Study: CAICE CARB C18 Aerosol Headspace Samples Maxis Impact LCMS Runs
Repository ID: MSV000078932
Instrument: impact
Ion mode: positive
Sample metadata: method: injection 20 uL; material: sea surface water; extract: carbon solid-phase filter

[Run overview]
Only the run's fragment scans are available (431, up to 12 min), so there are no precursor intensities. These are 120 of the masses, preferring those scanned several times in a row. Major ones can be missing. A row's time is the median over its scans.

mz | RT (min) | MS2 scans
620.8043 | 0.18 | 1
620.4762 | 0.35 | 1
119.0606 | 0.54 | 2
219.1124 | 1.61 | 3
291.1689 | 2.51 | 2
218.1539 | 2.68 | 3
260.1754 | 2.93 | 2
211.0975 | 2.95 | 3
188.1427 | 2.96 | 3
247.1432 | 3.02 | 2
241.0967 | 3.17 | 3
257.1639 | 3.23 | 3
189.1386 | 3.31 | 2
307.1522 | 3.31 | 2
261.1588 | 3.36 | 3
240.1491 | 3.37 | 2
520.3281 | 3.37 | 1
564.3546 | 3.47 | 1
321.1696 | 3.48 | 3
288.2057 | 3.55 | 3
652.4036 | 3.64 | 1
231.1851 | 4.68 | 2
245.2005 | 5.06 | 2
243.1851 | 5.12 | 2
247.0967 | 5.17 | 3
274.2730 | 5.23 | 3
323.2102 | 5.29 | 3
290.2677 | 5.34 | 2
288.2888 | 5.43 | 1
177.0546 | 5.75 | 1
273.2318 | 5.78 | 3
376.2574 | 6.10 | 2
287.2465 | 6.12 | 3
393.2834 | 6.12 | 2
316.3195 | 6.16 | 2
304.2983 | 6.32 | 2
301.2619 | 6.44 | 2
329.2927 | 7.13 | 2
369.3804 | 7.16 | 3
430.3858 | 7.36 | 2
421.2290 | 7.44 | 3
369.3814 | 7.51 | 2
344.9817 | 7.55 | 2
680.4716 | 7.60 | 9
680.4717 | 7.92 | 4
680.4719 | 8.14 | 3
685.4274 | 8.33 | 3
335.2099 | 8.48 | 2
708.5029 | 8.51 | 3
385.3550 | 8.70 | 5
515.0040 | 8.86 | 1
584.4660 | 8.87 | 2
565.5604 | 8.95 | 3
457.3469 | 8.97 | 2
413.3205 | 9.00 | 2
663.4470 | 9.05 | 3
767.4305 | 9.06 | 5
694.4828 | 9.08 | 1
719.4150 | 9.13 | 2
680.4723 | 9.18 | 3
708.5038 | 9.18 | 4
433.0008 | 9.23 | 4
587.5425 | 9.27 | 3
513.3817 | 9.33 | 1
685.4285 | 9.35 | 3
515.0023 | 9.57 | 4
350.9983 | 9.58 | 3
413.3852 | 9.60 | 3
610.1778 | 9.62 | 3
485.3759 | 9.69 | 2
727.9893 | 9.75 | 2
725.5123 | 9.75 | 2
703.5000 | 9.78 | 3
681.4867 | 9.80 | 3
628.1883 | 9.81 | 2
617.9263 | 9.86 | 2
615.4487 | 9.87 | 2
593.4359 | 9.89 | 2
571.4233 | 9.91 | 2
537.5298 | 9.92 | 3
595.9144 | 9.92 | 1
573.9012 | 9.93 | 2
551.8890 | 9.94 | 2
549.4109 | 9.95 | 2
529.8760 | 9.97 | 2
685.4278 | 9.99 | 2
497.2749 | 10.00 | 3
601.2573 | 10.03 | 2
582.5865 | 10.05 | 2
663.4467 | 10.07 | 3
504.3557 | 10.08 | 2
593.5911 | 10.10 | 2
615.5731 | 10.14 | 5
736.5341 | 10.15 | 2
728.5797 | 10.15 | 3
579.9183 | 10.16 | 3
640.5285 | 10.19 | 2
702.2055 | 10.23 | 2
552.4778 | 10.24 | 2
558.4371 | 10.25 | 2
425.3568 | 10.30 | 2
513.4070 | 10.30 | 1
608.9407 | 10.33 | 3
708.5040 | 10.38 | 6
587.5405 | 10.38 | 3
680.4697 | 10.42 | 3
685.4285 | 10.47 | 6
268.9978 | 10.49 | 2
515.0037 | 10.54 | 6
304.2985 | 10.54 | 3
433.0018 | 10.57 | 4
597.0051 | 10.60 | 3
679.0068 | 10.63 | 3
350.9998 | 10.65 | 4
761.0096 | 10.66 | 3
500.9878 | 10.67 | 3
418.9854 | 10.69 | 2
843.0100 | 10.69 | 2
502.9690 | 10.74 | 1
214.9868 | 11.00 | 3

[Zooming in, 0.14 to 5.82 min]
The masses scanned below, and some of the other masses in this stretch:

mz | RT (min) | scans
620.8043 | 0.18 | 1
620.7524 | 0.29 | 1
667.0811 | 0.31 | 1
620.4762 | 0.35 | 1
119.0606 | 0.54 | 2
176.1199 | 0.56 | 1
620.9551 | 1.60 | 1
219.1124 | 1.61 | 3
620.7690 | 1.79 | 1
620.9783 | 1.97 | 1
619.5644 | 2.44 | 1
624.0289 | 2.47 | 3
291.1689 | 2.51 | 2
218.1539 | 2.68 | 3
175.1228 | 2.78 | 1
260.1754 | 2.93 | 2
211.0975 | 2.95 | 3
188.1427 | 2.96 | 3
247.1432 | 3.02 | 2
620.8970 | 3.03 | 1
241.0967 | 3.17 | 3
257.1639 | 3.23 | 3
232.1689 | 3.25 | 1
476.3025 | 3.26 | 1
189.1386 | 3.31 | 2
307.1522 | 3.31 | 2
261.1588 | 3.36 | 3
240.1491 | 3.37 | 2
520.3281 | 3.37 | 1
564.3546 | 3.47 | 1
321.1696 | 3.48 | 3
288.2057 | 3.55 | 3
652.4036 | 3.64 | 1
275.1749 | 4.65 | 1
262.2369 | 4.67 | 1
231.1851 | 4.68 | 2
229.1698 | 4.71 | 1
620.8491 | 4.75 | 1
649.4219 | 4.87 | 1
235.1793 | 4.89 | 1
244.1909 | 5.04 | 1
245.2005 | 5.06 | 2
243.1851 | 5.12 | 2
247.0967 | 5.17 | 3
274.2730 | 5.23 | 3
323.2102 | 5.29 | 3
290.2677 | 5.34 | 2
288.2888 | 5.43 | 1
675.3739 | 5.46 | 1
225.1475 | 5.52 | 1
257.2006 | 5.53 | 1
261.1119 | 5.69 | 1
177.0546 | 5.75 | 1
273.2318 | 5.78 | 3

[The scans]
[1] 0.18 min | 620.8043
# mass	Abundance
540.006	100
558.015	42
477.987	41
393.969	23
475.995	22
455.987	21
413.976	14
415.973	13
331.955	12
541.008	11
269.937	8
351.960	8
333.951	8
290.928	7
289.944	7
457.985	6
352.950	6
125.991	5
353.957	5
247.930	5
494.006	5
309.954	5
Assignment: Likely inorganic or metal-containing ion.

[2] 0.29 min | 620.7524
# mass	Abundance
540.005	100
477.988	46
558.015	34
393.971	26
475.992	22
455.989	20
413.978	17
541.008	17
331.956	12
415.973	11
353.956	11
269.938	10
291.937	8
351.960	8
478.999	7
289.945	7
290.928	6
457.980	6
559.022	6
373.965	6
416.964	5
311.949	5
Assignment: Likely inorganic or metal-containing ion.

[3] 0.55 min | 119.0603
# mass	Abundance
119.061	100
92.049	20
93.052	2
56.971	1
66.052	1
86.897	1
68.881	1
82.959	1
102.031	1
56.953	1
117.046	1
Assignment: Ion C7H7N2+, likely [M+H]+ of C7H6N2; structure open. A better scan would help confirm this.
Peak formulas, by exact mass:
- 92.049 = C6H6N+
- 119.061 = C7H7N2+ (precursor)

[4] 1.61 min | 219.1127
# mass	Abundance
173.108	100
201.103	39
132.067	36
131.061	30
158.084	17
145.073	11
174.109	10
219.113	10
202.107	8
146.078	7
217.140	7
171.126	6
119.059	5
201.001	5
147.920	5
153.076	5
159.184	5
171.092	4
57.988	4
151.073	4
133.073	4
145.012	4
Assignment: [M+H]+ of C12H14N2O2; best candidate, uncertain: 5-(1H-benzimidazol-2-yl)pentanoic acid, O=C(O)CCCCc1nc2ccccc2[nH]1. Class: Benzimidazoles.
Peak formulas, by exact mass:
- 119.059 = C7H7N2+
- 131.061 = C8H7N2+
- 171.092 = C11H11N2+
- 173.108 = C11H13N2+
- 201.103 = C12H13N2O+
- 219.113 = C12H15N2O2+ (precursor)
Ranked candidates for C12H14N2O2 [M+H]+:
- 5-(1H-benzimidazol-2-yl)pentanoic acid, O=C(O)CCCCc1nc2ccccc2[nH]1 (52%)
- 5-pyrazolo[1,5-a]pyridin-2-ylpentanoic acid, O=C(O)CCCCc1cc2ccccn2n1 (3%)
- none of these (45%)

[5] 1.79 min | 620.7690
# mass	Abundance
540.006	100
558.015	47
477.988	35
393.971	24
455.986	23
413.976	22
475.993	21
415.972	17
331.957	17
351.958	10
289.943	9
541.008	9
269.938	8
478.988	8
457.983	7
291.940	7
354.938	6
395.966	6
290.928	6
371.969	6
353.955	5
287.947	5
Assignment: Likely inorganic or metal-containing ion.

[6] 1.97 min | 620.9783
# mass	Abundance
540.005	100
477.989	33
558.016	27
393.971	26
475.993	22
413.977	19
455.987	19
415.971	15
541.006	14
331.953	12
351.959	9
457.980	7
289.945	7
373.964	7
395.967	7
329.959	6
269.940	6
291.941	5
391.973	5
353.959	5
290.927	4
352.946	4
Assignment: Likely inorganic or metal-containing ion.

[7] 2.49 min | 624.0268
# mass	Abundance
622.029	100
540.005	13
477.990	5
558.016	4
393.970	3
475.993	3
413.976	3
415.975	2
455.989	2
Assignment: Likely inorganic or metal-containing ion. A better scan would help confirm this.

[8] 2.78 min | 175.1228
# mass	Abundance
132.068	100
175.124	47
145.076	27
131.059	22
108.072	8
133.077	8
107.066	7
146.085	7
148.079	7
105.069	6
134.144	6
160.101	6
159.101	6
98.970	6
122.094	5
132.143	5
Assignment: [M+H]+ of C11H14N2, probably 2-Butyl-1H-benzimidazole, CCCCc1nc2ccccc2[nH]1. Class: Benzimidazoles.
Peak formulas, by exact mass:
- 105.069 = C8H9+
- 131.059 = C8H7N2+
- 133.077 = C8H9N2+
- 145.076 = C9H9N2+
- 175.124 = C11H15N2+ (precursor)
Ranked candidates for C11H14N2 [M+H]+:
- 2-Butyl-1H-benzimidazole, CCCCc1nc2ccccc2[nH]1 (79%)
- none of these (21%)

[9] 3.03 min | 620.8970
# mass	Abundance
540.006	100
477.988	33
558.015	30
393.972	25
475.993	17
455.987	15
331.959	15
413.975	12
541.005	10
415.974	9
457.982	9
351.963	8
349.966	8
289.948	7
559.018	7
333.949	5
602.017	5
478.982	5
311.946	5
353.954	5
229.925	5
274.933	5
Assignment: Likely inorganic or metal-containing ion.

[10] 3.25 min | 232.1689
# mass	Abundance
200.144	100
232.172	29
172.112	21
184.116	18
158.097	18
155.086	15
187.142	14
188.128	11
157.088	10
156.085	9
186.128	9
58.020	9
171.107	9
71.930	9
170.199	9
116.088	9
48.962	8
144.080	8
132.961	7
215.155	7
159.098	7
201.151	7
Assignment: Ion C15H22NO+, likely [M+H]+ of C15H21NO; structure open.
Peak formulas, by exact mass:
- 144.080 = C10H10N+
- 155.086 = C12H11+
- 158.097 = C11H12N+
- 172.112 = C12H14N+
- 186.128 = C13H16N+
- 200.144 = C14H18N+
- 232.172 = C15H22NO+ (precursor)

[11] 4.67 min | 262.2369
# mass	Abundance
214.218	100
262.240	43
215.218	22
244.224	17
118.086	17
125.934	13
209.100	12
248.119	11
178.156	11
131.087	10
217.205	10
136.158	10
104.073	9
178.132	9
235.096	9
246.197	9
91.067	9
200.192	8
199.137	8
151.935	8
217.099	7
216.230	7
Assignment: Ion formula probably C14H32NO3+.
Peak formulas, by exact mass:
- 118.086 = C5H12NO2+
- 214.218 = C13H28NO+
- 216.230 = C13H30NO+
- 262.240 = C14H32NO3+ (precursor)

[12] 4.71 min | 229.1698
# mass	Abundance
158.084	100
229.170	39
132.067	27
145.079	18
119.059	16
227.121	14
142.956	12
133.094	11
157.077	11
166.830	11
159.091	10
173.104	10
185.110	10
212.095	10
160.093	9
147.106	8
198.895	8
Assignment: Tentative formulas, best first: C15H21N2+ 0.63. Top candidate: [M+H]+ of C15H20N2. Under C15H21N2+: fragment formulas: 159.091 C10H11N2+, 157.077 C10H9N2+, 119.059 C7H7N2+. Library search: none.

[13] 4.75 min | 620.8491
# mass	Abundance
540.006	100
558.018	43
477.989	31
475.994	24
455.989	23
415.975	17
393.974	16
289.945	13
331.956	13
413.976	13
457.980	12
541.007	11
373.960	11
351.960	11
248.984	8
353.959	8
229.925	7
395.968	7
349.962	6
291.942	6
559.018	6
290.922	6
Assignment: Likely inorganic or metal-containing ion.

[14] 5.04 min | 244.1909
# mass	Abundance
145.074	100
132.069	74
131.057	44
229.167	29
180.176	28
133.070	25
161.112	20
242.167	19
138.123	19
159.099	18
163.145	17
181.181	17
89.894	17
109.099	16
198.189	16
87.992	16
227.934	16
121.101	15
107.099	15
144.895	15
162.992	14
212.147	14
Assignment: Ion formula probably C13H26NO3+. Much of the strong signal is not assigned to this ion.

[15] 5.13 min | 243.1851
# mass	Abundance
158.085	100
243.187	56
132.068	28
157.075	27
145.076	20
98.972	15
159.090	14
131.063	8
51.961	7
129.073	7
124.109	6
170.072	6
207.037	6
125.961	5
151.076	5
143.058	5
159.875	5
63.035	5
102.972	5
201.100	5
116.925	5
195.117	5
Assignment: Ion formula probably C16H23N2+.
Peak formulas, by exact mass:
- 145.076 = C9H9N2+
- 157.075 = C10H9N2+
- 243.187 = C16H23N2+ (precursor)

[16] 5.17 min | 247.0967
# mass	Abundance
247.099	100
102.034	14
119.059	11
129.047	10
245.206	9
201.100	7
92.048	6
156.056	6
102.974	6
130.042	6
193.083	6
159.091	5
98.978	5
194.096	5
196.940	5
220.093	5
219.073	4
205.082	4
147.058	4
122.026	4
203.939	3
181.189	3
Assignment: Ion formula probably C15H11N4+. A better scan would help confirm this.

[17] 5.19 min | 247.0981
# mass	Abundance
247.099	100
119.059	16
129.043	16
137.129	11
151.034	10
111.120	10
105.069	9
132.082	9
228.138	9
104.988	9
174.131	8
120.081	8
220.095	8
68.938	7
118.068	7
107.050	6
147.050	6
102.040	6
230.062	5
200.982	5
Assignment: Ion formula probably C15H11N4+. A better scan would help confirm this.

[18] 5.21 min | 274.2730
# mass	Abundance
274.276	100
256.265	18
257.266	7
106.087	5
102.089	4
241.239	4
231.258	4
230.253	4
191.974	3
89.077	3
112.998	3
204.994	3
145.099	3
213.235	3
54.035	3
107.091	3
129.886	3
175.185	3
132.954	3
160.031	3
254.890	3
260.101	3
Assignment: Ion formula probably C16H36NO2+.

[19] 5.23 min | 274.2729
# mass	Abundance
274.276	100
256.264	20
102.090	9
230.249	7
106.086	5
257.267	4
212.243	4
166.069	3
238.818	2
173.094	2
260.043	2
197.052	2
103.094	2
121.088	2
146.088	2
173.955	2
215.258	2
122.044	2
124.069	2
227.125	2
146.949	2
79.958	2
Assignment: Ion formula probably C16H36NO2+.

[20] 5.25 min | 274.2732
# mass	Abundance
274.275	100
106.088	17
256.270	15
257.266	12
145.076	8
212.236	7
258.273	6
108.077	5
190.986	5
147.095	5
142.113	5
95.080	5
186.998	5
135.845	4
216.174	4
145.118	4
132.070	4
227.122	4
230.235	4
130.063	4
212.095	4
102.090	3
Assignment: Ion formula probably C16H36NO2+.

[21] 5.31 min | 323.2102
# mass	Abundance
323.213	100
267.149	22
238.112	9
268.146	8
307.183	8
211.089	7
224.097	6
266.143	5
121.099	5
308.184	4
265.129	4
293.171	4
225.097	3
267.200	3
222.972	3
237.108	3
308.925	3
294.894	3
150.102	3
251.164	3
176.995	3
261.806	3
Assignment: Ion formula probably C21H27N2O+.

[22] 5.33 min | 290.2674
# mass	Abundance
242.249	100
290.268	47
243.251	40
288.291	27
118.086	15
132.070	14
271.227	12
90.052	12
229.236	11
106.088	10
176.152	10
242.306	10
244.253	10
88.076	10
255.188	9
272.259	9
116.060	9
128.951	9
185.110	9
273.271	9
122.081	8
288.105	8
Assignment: Ion formula probably C16H36NO3+.

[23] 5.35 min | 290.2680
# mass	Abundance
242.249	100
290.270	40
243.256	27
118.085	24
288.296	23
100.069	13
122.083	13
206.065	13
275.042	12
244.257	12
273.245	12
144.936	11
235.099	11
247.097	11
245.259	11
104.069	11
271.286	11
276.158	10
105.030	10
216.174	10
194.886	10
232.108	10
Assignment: Ion formula probably C16H36NO3+.
Peak formulas, by exact mass:
- 104.069 = C4H10NO2+
- 118.085 = C5H12NO2+
- 242.249 = C15H32NO+
- 273.245 = C16H33O3+
- 290.270 = C16H36NO3+ (precursor)
Ranked candidates:
- hydroxyhexadecanoate, CCCCCCCCCCCCCCC(O)C(=O)O as [M+NH4]+ (10%)
- N,N-bis(2-hydroxyethyl)dodecan-1-amine oxide, CCCCCCCCCCCC[N+]([O-])(CCO)CCO as [M+H]+ (5%)
- none of these (85%)

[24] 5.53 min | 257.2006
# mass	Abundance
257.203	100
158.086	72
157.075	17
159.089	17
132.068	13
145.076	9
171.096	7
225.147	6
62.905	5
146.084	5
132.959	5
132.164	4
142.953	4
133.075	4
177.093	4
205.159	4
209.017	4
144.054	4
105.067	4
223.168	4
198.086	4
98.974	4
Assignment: Tentative formulas, best first: C17H25N2+ 0.40. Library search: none.

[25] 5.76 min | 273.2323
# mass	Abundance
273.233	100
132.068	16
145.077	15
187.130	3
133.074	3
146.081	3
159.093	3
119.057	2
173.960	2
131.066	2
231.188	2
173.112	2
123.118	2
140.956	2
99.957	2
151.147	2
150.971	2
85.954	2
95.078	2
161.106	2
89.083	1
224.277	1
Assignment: Ion formula probably C18H29N2+. A better scan would help confirm this.
Peak formulas, by exact mass:
- 123.118 = C9H15+
- 145.077 = C9H9N2+
- 151.147 = C11H19+
- 159.093 = C10H11N2+
- 161.106 = C10H13N2+
- 231.188 = C15H23N2+
- 273.233 = C18H29N2+ (precursor)
Ranked candidates for C18H28N2 [M+H]+:
- 2-undecyl-1H-benzimidazole, CCCCCCCCCCCc1nc2ccccc2[nH]1 (32%)
- none of these (68%)

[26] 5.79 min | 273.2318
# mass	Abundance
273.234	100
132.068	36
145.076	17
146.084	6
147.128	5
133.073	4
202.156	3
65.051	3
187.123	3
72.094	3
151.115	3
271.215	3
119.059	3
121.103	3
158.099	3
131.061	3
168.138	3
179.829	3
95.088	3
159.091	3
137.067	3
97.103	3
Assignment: Ion formula probably C18H29N2+. Class: Benzimidazoles.
Peak formulas, by exact mass:
- 119.059 = C7H7N2+
- 131.061 = C8H7N2+
- 145.076 = C9H9N2+
- 159.091 = C10H11N2+
- 187.123 = C12H15N2+
- 273.234 = C18H29N2+ (precursor)
Ranked candidates for C18H28N2 [M+H]+:
- 2-undecyl-1H-benzimidazole, CCCCCCCCCCCc1nc2ccccc2[nH]1 (38%)
- none of these (62%)

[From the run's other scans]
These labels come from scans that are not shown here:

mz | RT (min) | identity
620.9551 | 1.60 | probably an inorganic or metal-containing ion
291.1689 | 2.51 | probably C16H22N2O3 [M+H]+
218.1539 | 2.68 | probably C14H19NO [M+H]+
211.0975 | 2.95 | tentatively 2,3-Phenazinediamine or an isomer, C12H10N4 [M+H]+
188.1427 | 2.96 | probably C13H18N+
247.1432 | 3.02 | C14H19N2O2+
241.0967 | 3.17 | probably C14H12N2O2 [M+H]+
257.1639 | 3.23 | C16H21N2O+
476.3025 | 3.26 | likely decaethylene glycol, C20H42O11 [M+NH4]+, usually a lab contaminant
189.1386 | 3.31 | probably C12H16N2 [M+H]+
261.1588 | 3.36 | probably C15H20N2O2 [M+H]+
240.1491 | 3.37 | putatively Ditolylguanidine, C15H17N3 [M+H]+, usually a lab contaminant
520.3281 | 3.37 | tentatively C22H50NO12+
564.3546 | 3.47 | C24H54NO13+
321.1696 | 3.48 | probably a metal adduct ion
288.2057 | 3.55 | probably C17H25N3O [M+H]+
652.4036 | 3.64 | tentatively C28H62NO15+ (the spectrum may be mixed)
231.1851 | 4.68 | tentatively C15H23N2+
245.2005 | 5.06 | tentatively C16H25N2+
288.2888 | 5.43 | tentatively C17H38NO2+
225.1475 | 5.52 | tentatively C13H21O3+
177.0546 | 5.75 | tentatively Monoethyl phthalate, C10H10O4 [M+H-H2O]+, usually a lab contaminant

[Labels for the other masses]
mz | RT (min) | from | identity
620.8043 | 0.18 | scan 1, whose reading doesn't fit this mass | unlabelled
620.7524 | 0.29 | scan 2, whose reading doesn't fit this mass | unlabelled
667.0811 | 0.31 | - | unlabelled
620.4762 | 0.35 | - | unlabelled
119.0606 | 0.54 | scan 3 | probably C7H6N2 [M+H]+
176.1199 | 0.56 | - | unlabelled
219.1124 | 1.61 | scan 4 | tentatively 5-(1H-benzimidazol-2-yl)pentanoic acid, C12H14N2O2 [M+H]+
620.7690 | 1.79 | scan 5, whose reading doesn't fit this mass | unlabelled
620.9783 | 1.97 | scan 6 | probably an inorganic or metal-containing ion
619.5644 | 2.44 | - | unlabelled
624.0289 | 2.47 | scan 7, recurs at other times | probably an inorganic or metal-containing ion (perhaps background, or a peak's tail)
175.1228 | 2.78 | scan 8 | likely 2-Butyl-1H-benzimidazole, C11H14N2 [M+H]+
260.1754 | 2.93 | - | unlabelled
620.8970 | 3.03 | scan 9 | probably an inorganic or metal-containing ion
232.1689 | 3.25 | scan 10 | probably C15H21NO [M+H]+
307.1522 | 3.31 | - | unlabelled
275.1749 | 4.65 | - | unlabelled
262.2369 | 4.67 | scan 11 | tentatively C14H32NO3+
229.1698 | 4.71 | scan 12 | unlabelled
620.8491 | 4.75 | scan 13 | probably an inorganic or metal-containing ion
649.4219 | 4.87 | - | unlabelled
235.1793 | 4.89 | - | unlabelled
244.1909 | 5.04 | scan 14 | tentatively C13H26NO3+ (the spectrum may be mixed)
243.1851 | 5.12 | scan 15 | tentatively C16H23N2+
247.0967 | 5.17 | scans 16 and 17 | tentatively C15H11N4+
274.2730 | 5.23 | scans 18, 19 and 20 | tentatively C16H36NO2+
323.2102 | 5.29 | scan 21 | tentatively C21H27N2O+
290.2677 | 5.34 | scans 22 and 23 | tentatively C16H36NO3+
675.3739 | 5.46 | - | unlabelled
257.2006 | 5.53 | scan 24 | unlabelled
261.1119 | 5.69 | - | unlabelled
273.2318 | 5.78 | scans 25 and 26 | tentatively C18H29N2+